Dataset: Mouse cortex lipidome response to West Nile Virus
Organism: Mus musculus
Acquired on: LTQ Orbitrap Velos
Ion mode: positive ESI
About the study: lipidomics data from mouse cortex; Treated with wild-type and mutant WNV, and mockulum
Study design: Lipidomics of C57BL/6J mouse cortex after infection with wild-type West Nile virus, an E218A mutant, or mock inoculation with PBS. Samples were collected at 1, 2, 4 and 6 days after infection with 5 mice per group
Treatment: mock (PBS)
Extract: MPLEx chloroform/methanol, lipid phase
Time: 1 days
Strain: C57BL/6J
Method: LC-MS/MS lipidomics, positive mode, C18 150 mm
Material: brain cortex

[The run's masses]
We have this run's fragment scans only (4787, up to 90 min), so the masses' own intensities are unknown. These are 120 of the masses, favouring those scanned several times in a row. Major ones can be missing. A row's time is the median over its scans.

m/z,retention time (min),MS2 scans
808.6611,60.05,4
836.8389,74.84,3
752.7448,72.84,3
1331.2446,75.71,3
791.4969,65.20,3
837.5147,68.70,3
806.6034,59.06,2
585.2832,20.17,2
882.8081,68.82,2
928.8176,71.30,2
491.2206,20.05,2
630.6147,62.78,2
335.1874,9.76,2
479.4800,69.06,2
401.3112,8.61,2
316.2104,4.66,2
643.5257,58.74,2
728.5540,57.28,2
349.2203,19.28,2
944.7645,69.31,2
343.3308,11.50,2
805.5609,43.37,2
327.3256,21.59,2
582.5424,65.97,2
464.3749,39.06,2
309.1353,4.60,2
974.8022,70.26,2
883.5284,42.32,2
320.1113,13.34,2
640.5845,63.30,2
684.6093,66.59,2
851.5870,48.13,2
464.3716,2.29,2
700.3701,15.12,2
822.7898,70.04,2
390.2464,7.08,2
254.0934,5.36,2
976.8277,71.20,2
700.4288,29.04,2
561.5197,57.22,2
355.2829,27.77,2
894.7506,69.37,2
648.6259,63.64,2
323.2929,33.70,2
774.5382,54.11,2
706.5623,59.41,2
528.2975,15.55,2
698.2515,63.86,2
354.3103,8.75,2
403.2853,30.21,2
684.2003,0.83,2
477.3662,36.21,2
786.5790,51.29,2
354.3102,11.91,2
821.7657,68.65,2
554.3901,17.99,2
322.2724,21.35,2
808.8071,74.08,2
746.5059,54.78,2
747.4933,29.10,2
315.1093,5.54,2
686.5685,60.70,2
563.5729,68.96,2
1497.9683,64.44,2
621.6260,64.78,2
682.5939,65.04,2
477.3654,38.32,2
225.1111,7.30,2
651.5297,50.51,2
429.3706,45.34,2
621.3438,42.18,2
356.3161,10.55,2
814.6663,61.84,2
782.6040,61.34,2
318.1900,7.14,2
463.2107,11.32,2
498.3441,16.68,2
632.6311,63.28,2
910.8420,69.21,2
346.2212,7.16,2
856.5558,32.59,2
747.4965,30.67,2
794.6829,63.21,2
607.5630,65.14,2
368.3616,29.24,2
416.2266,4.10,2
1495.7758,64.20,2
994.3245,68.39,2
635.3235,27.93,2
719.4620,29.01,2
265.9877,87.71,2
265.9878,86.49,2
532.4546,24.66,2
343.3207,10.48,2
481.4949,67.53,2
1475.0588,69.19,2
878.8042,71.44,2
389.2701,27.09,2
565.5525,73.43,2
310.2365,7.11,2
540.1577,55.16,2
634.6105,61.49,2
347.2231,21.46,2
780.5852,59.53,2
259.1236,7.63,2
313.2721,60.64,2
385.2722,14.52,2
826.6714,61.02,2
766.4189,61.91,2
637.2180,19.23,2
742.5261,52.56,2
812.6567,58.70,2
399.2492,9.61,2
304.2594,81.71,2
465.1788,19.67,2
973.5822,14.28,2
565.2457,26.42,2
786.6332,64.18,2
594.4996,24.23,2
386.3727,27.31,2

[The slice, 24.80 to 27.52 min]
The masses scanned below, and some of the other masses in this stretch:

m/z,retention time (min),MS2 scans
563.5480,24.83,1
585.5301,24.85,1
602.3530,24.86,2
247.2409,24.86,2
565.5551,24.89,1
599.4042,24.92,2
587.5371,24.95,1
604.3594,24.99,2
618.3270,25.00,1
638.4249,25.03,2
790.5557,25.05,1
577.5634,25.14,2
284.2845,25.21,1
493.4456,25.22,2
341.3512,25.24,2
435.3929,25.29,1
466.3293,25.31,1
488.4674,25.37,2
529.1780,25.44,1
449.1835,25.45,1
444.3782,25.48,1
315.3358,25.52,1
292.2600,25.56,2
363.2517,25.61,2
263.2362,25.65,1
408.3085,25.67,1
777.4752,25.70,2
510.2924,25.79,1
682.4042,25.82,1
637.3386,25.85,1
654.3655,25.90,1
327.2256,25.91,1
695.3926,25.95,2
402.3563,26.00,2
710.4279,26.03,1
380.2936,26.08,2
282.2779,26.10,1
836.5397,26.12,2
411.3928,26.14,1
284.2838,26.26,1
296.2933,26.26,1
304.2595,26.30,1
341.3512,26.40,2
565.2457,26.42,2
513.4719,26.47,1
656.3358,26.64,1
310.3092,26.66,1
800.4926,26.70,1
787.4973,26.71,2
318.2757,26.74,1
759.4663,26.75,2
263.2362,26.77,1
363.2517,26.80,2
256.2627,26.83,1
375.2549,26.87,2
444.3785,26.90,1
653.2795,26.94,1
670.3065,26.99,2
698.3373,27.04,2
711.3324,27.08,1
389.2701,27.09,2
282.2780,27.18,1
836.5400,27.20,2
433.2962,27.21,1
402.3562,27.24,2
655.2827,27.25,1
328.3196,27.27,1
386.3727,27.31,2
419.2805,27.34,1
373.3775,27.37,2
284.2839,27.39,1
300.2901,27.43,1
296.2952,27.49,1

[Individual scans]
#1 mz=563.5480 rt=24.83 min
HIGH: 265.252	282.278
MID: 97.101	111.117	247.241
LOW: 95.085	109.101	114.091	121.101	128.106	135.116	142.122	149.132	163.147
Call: Composition C36H71N2O2+; not identified further. (p = 1.00). Likely class: Fatty Acyls.
Peak assignments: 95.085: C7H11+ | 97.101: C7H13+ | 109.101: C8H13+ | 111.117: C8H15+ | 114.091: C6H12NO+ | 121.101: C9H13+ | 128.106: C7H14NO+ | 135.116: C10H15+ | 142.122: C8H16NO+ | 149.132: C11H17+ | 163.147: C12H19+ | 247.241: C18H31+ | 265.252: C18H33O+ | 282.278: C18H36NO+

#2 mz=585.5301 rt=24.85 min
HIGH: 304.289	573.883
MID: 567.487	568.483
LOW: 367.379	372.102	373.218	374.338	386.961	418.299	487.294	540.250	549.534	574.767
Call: Composition C36H70N2NaO2+; not identified further. Another ion of the same compound would help confirm this.

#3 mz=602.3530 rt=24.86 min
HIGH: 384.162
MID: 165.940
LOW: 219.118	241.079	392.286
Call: Composition C34H49N3NaO5+; not identified further. This scan alone may not settle the call.

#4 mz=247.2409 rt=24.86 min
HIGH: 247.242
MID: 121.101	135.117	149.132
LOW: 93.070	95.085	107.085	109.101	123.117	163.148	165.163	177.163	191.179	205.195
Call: Composition C18H31+; not identified further. (p = 1.00).
Peak assignments: 93.070: C7H9+ | 95.085: C7H11+ | 107.085: C8H11+ | 109.101: C8H13+ | 121.101: C9H13+ | 123.117: C9H15+ | 135.117: C10H15+ | 149.132: C11H17+ (loss of C7H14) | 163.148: C12H19+ (loss of C6H12) | 165.163: C12H21+ (loss of C6H10) | 177.163: C13H21+ (loss of C5H10) | 191.179: C14H23+ (loss of C4H8) | 205.195: C15H25+ (loss of C3H6) | 247.242: C18H31+ (precursor)

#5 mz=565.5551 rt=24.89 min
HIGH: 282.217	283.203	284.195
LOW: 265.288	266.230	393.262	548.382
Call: Ion formula probably C36H71N2O2+. The selected precursor is its M+2 isotope peak.

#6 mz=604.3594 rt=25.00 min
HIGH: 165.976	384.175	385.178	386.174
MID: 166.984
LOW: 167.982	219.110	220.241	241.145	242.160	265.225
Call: Ion formula probably C34H49N3NaO5+. The selected precursor is its M+2 isotope peak. (p = 0.65)

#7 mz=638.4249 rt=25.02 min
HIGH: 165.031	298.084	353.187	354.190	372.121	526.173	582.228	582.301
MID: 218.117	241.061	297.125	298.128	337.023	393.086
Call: Unknown.

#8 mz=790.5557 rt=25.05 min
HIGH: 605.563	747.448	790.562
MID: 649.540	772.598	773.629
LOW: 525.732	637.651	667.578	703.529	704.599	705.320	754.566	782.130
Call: Ion formula probably C42H81NO10P+. (p = 0.53).
Peak assignments: 605.563: C36H78O4P+ | 649.540: C40H73O6+ | 790.562: C42H81NO10P+ (precursor)

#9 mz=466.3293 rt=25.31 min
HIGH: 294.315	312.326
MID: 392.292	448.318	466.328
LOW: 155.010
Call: Likely formula C23H48NO6P ([M+H]+, ion C23H49NO6P+). (p = 0.98). Likely class: Glycerophospholipids.
Peak assignments: 155.010: C3H8O5P+ | 294.315: C20H40N+ | 312.326: C20H42NO+ | 392.292: C20H43NO4P+ (loss of C3H6O2) | 448.318: C23H47NO5P+ (loss of H2O) | 466.328: C23H49NO6P+ (precursor)

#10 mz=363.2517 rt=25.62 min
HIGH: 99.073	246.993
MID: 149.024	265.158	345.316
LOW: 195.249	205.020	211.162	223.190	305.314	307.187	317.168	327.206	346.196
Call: Composition C22H35O4+; not identified further. This scan alone may not settle the call. Much of the strong signal is not assigned to this ion.

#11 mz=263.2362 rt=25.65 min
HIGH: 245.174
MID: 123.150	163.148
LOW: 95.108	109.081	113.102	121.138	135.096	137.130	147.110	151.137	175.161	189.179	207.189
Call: Ion formula probably C18H31O+. This scan alone may not settle the call. Much of the strong signal is not assigned to this ion.

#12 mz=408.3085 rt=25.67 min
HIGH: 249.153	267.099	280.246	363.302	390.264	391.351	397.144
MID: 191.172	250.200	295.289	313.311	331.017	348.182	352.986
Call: Ion formula probably C24H42NO4+.

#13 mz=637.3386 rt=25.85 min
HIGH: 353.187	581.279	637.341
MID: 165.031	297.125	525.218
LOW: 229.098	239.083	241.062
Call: Mass differences fit C4H8 to 581.279. Candidate ion formulas, none certain: C34H55O7P2+ 0.60. Top candidate: [M+H]+ of C34H54O7P2. If C34H55O7P2+: fragment formulas: 581.279 C30H47O7P2+, 525.218 C26H39O7P2+, 353.187 C19H30O4P+, 297.125 C15H22O4P+, 241.062 C11H14O4P+, 165.031 C5H10O4P+.

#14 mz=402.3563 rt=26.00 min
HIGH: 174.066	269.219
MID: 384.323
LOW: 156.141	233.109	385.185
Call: Composition C23H48NO4+; not identified further. This scan alone may not settle the call.

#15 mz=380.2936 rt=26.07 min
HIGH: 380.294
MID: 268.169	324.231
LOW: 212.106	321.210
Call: Likely formula C26H37NO ([M+H]+, ion C26H38NO+). (p = 0.92).
Possible structures for C26H37NO [M+H]+ (probability): 2-phenyl-N-(2,4,6-tritert-butylphenyl)acetamide, CC(C)(C)c1cc(C(C)(C)C)c(NC(=O)Cc2ccccc2)c(C(C)(C)C)c1, p=22% | Cc1ccc(C(=O)Nc2c(C(C)(C)C)cc(C(C)(C)C)cc2C(C)(C)C)cc1 (in silico), p=4% | other, p=74%
Peak assignments: 212.106: C14H14NO+ | 268.169: C18H22NO+ | 324.231: C22H30NO+ (loss of C4H8) | 380.294: C26H38NO+ (precursor)

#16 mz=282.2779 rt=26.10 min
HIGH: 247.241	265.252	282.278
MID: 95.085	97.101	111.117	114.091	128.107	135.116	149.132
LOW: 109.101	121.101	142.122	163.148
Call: Tentatively the lipid FA 18:1 amide (C18H35NO, [M+H]+). (p = 0.53).
Peak assignments: 95.085: C7H11+ | 97.101: C7H13+ | 109.101: C8H13+ | 111.117: C8H15+ | 114.091: C6H12NO+ | 121.101: C9H13+ | 128.107: C7H14NO+ | 135.116: C10H15+ | 142.122: C8H16NO+ | 149.132: C11H17+ | 247.241: C18H31+ (loss of H2O + NH3) | 265.252: C18H33O+ (loss of NH3) | 282.278: C18H36NO+ (precursor)

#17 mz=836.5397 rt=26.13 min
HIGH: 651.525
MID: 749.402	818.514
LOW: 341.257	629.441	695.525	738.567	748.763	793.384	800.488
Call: Ion formula probably C46H79NO10P+. (p = 0.74). Likely class: Glycerophospholipids.
Peak assignments: 695.525: C44H71O6+

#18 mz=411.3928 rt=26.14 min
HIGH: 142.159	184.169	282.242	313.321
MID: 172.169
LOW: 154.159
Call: Likely formula C25H50N2O2 ([M+H]+, ion C25H51N2O2+). (p = 0.72). Likely class: Fatty Acyls.
Peak assignments: 142.159: C9H20N+ | 172.169: C10H22NO+ | 184.169: C11H22NO+ | 282.242: C17H32NO2+ | 313.321: C19H41N2O+ (loss of C6H10O)

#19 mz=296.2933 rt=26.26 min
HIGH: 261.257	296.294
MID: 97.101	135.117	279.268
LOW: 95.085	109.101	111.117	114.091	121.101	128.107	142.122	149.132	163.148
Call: Composition C19H38NO+; not identified further. (p = 1.00).
Peak assignments: 95.085: C7H11+ | 97.101: C7H13+ | 109.101: C8H13+ | 111.117: C8H15+ | 114.091: C6H12NO+ | 121.101: C9H13+ | 128.107: C7H14NO+ | 135.117: C10H15+ | 142.122: C8H16NO+ | 149.132: C11H17+ | 261.257: C19H33+ (loss of H2O + NH3) | 279.268: C19H35O+ (loss of NH3) | 296.294: C19H38NO+ (precursor)

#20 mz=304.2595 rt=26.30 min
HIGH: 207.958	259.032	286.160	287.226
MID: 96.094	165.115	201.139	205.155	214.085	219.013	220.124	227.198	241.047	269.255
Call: Composition C18H35NNaO+; not identified further. Another ion of the same compound would help confirm this.

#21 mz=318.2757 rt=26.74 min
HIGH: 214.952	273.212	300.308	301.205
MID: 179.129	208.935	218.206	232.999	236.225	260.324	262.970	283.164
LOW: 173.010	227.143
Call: Ion formula probably C19H37NNaO+. This scan alone may not settle the call.

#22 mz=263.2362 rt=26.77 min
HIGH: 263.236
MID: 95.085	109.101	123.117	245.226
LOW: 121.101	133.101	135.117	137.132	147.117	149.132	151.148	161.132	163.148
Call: Composition C18H31O+; not identified further. (p = 1.00). Likely class: Fatty Acyls.
Peak assignments: 95.085: C7H11+ | 109.101: C8H13+ | 121.101: C9H13+ | 123.117: C9H15+ | 133.101: C10H13+ | 135.117: C10H15+ | 137.132: C10H17+ | 147.117: C11H15+ | 149.132: C11H17+ | 151.148: C11H19+ | 161.132: C12H17+ | 163.148: C12H19+ | 245.226: C18H29+ (loss of H2O) | 263.236: C18H31O+ (precursor)

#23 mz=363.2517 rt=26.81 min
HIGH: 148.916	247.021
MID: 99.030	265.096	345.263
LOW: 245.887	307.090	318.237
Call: Composition C22H35O4+; not identified further. This scan alone may not settle the call. Much of the strong signal is not assigned to this ion.

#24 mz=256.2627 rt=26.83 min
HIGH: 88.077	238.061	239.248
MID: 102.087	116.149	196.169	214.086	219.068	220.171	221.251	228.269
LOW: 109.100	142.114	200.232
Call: Mass differences fit CO to 228.269.

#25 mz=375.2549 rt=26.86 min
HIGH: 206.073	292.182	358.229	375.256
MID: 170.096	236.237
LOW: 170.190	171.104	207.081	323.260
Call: Mass differences fit NH3 to 358.229. Fragments with one fitting formula: 170.190 C11H24N+, 170.096 C12H12N+. Candidate ion formulas, none certain: C23H36ClN2+ 0.26.

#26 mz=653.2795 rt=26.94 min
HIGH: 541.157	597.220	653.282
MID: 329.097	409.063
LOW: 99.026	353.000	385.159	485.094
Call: Mass differences fit C4H8 to 597.220. Candidate ion formulas, none certain: C36H42N2NaO8+ 0.09.

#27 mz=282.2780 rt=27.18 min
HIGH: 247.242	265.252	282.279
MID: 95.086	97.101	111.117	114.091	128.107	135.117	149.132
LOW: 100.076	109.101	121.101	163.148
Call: Tentatively the lipid FA 18:1 amide (C18H35NO, [M+H]+). (p = 0.53).
Peak assignments: 95.086: C7H11+ | 97.101: C7H13+ | 100.076: C5H10NO+ | 109.101: C8H13+ | 111.117: C8H15+ | 114.091: C6H12NO+ | 121.101: C9H13+ | 128.107: C7H14NO+ | 135.117: C10H15+ | 149.132: C11H17+ | 247.242: C18H31+ (loss of H2O + NH3) | 265.252: C18H33O+ (loss of NH3) | 282.279: C18H36NO+ (precursor)

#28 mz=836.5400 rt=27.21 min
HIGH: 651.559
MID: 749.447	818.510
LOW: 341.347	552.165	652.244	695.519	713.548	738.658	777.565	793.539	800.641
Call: Composition C46H79NO10P+; not identified further. (p = 0.98). Likely class: Glycerophospholipids. This scan alone may not settle the call.
Peak assignments: 793.539: C45H78O9P+ (loss of HNCO) | 818.510: C46H75O10P+•

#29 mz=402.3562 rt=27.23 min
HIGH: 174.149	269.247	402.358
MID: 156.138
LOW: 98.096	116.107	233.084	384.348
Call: Likely formula C23H47NO4 ([M+H]+, ion C23H48NO4+). (p = 0.98).
Peak assignments: 156.138: C9H18NO+ | 174.149: C9H20NO2+ | 269.247: C17H33O2+ | 402.358: C23H48NO4+ (precursor)

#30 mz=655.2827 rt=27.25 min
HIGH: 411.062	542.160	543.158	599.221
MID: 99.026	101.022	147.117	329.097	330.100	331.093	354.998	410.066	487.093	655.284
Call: Mass differences fit C4H8 to 599.221. Fragments with one fitting formula: 147.117 C11H15+.

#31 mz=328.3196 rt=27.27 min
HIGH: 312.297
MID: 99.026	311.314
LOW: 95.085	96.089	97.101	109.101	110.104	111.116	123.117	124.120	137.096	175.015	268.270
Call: Ion formula probably C20H42NO2+. Much of the strong signal is not assigned to this ion.

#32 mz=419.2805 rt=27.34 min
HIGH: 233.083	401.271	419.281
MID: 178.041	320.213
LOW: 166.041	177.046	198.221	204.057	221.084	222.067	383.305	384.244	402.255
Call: Mass differences fit NH3 to 402.255, H2O to 401.271. Candidate ion formulas, none certain: C25H40ClN2O+ 0.55. Top candidate: [M+H]+ of C25H39ClN2O. If C25H40ClN2O+: assigned ions: 402.255 C25H37ClNO+, 401.271 C25H38ClN2+, 383.305 C25H39N2O+, 320.213 C20H31ClN+, 233.083 C13H14ClN2+, 222.067 C12H13ClNO+, 204.057 C12H11ClN+, 178.041 C10H9ClN+.

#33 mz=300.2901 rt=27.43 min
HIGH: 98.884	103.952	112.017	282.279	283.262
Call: Ion formula probably C18H38NO2+. This scan alone may not settle the call. (p = 0.72).
Peak assignments: 282.279: C18H36NO+ (loss of H2O) | 283.262: C18H35O2+ (loss of NH3)

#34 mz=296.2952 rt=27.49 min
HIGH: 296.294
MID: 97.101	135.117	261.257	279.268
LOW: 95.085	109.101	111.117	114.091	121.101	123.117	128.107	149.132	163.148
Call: Likely formula C19H37NO ([M+H]+, ion C19H38NO+). (p = 0.88). Likely class: Fatty Acyls.
Peak assignments: 95.085: C7H11+ | 97.101: C7H13+ | 109.101: C8H13+ | 111.117: C8H15+ | 114.091: C6H12NO+ | 121.101: C9H13+ | 123.117: C9H15+ | 128.107: C7H14NO+ | 135.117: C10H15+ | 149.132: C11H17+ | 261.257: C19H33+ (loss of H2O + NH3) | 279.268: C19H35O+ (loss of NH3) | 296.294: C19H38NO+ (precursor)

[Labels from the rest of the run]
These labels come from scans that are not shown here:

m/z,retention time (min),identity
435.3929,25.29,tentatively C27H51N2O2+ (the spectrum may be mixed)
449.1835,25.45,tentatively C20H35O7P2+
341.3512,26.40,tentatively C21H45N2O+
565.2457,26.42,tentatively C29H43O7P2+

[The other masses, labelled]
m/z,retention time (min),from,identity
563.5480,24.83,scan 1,C36H71N2O2+
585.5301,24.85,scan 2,probably C36H70N2NaO2+
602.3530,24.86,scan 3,probably C34H49N3NaO5+
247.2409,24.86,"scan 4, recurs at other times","C18H31+ (perhaps background, or a peak's tail)"
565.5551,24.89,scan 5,perhaps an isotope peak of C36H71N2O2+
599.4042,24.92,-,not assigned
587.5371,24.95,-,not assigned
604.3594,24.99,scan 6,perhaps an isotope peak of C34H49N3NaO5+
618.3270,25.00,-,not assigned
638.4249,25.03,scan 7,not assigned
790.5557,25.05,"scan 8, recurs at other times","tentatively C42H81NO10P+ (perhaps background, or a peak's tail)"
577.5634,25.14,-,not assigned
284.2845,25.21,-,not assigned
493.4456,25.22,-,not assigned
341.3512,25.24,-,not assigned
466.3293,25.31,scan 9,probably C23H48NO6P [M+H]+
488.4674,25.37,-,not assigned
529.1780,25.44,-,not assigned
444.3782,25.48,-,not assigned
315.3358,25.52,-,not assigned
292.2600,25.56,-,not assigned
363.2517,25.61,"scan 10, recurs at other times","probably C22H35O4+ (the spectrum may be mixed) (perhaps background, or a peak's tail)"
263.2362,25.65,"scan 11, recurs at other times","tentatively C18H31O+ (the spectrum may be mixed) (perhaps background, or a peak's tail)"
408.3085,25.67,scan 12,tentatively C24H42NO4+
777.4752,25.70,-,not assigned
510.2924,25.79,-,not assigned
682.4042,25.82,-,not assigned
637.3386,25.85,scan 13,not assigned
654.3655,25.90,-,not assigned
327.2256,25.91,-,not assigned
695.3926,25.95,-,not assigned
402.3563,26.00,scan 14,probably C23H48NO4+
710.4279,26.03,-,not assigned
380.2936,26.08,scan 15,probably C26H37NO [M+H]+
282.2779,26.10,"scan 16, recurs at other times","tentatively FA 18:1 amide, C18H35NO [M+H]+, usually a lab contaminant (perhaps background, or a peak's tail)"
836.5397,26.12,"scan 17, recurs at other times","tentatively C46H79NO10P+ (perhaps background, or a peak's tail)"
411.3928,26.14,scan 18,probably C25H50N2O2 [M+H]+
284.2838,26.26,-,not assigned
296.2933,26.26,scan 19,C19H38NO+
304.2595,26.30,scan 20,probably C18H35NNaO+
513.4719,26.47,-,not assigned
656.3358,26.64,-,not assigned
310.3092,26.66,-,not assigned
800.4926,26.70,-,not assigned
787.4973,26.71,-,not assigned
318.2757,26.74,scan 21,tentatively C19H37NNaO+
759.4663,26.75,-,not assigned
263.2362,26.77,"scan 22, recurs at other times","C18H31O+ (perhaps background, or a peak's tail)"
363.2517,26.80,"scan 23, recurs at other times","probably C22H35O4+ (the spectrum may be mixed) (perhaps background, or a peak's tail)"
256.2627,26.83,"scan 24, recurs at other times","not assigned (perhaps background, or a peak's tail)"
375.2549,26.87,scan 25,not assigned
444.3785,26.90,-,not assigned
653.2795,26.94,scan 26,not assigned
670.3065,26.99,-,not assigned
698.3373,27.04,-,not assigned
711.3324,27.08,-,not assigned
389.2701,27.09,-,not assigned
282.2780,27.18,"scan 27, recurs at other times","tentatively FA 18:1 amide, C18H35NO [M+H]+, usually a lab contaminant (perhaps background, or a peak's tail)"
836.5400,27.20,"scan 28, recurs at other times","probably C46H79NO10P+ (perhaps background, or a peak's tail)"
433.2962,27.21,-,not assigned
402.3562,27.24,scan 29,probably C23H47NO4 [M+H]+
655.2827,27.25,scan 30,not assigned
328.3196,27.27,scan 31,tentatively C20H42NO2+ (the spectrum may be mixed)
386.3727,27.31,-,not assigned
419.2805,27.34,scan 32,not assigned
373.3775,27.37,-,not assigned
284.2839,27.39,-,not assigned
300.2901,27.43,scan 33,tentatively C18H38NO2+
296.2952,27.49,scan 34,probably C19H37NO [M+H]+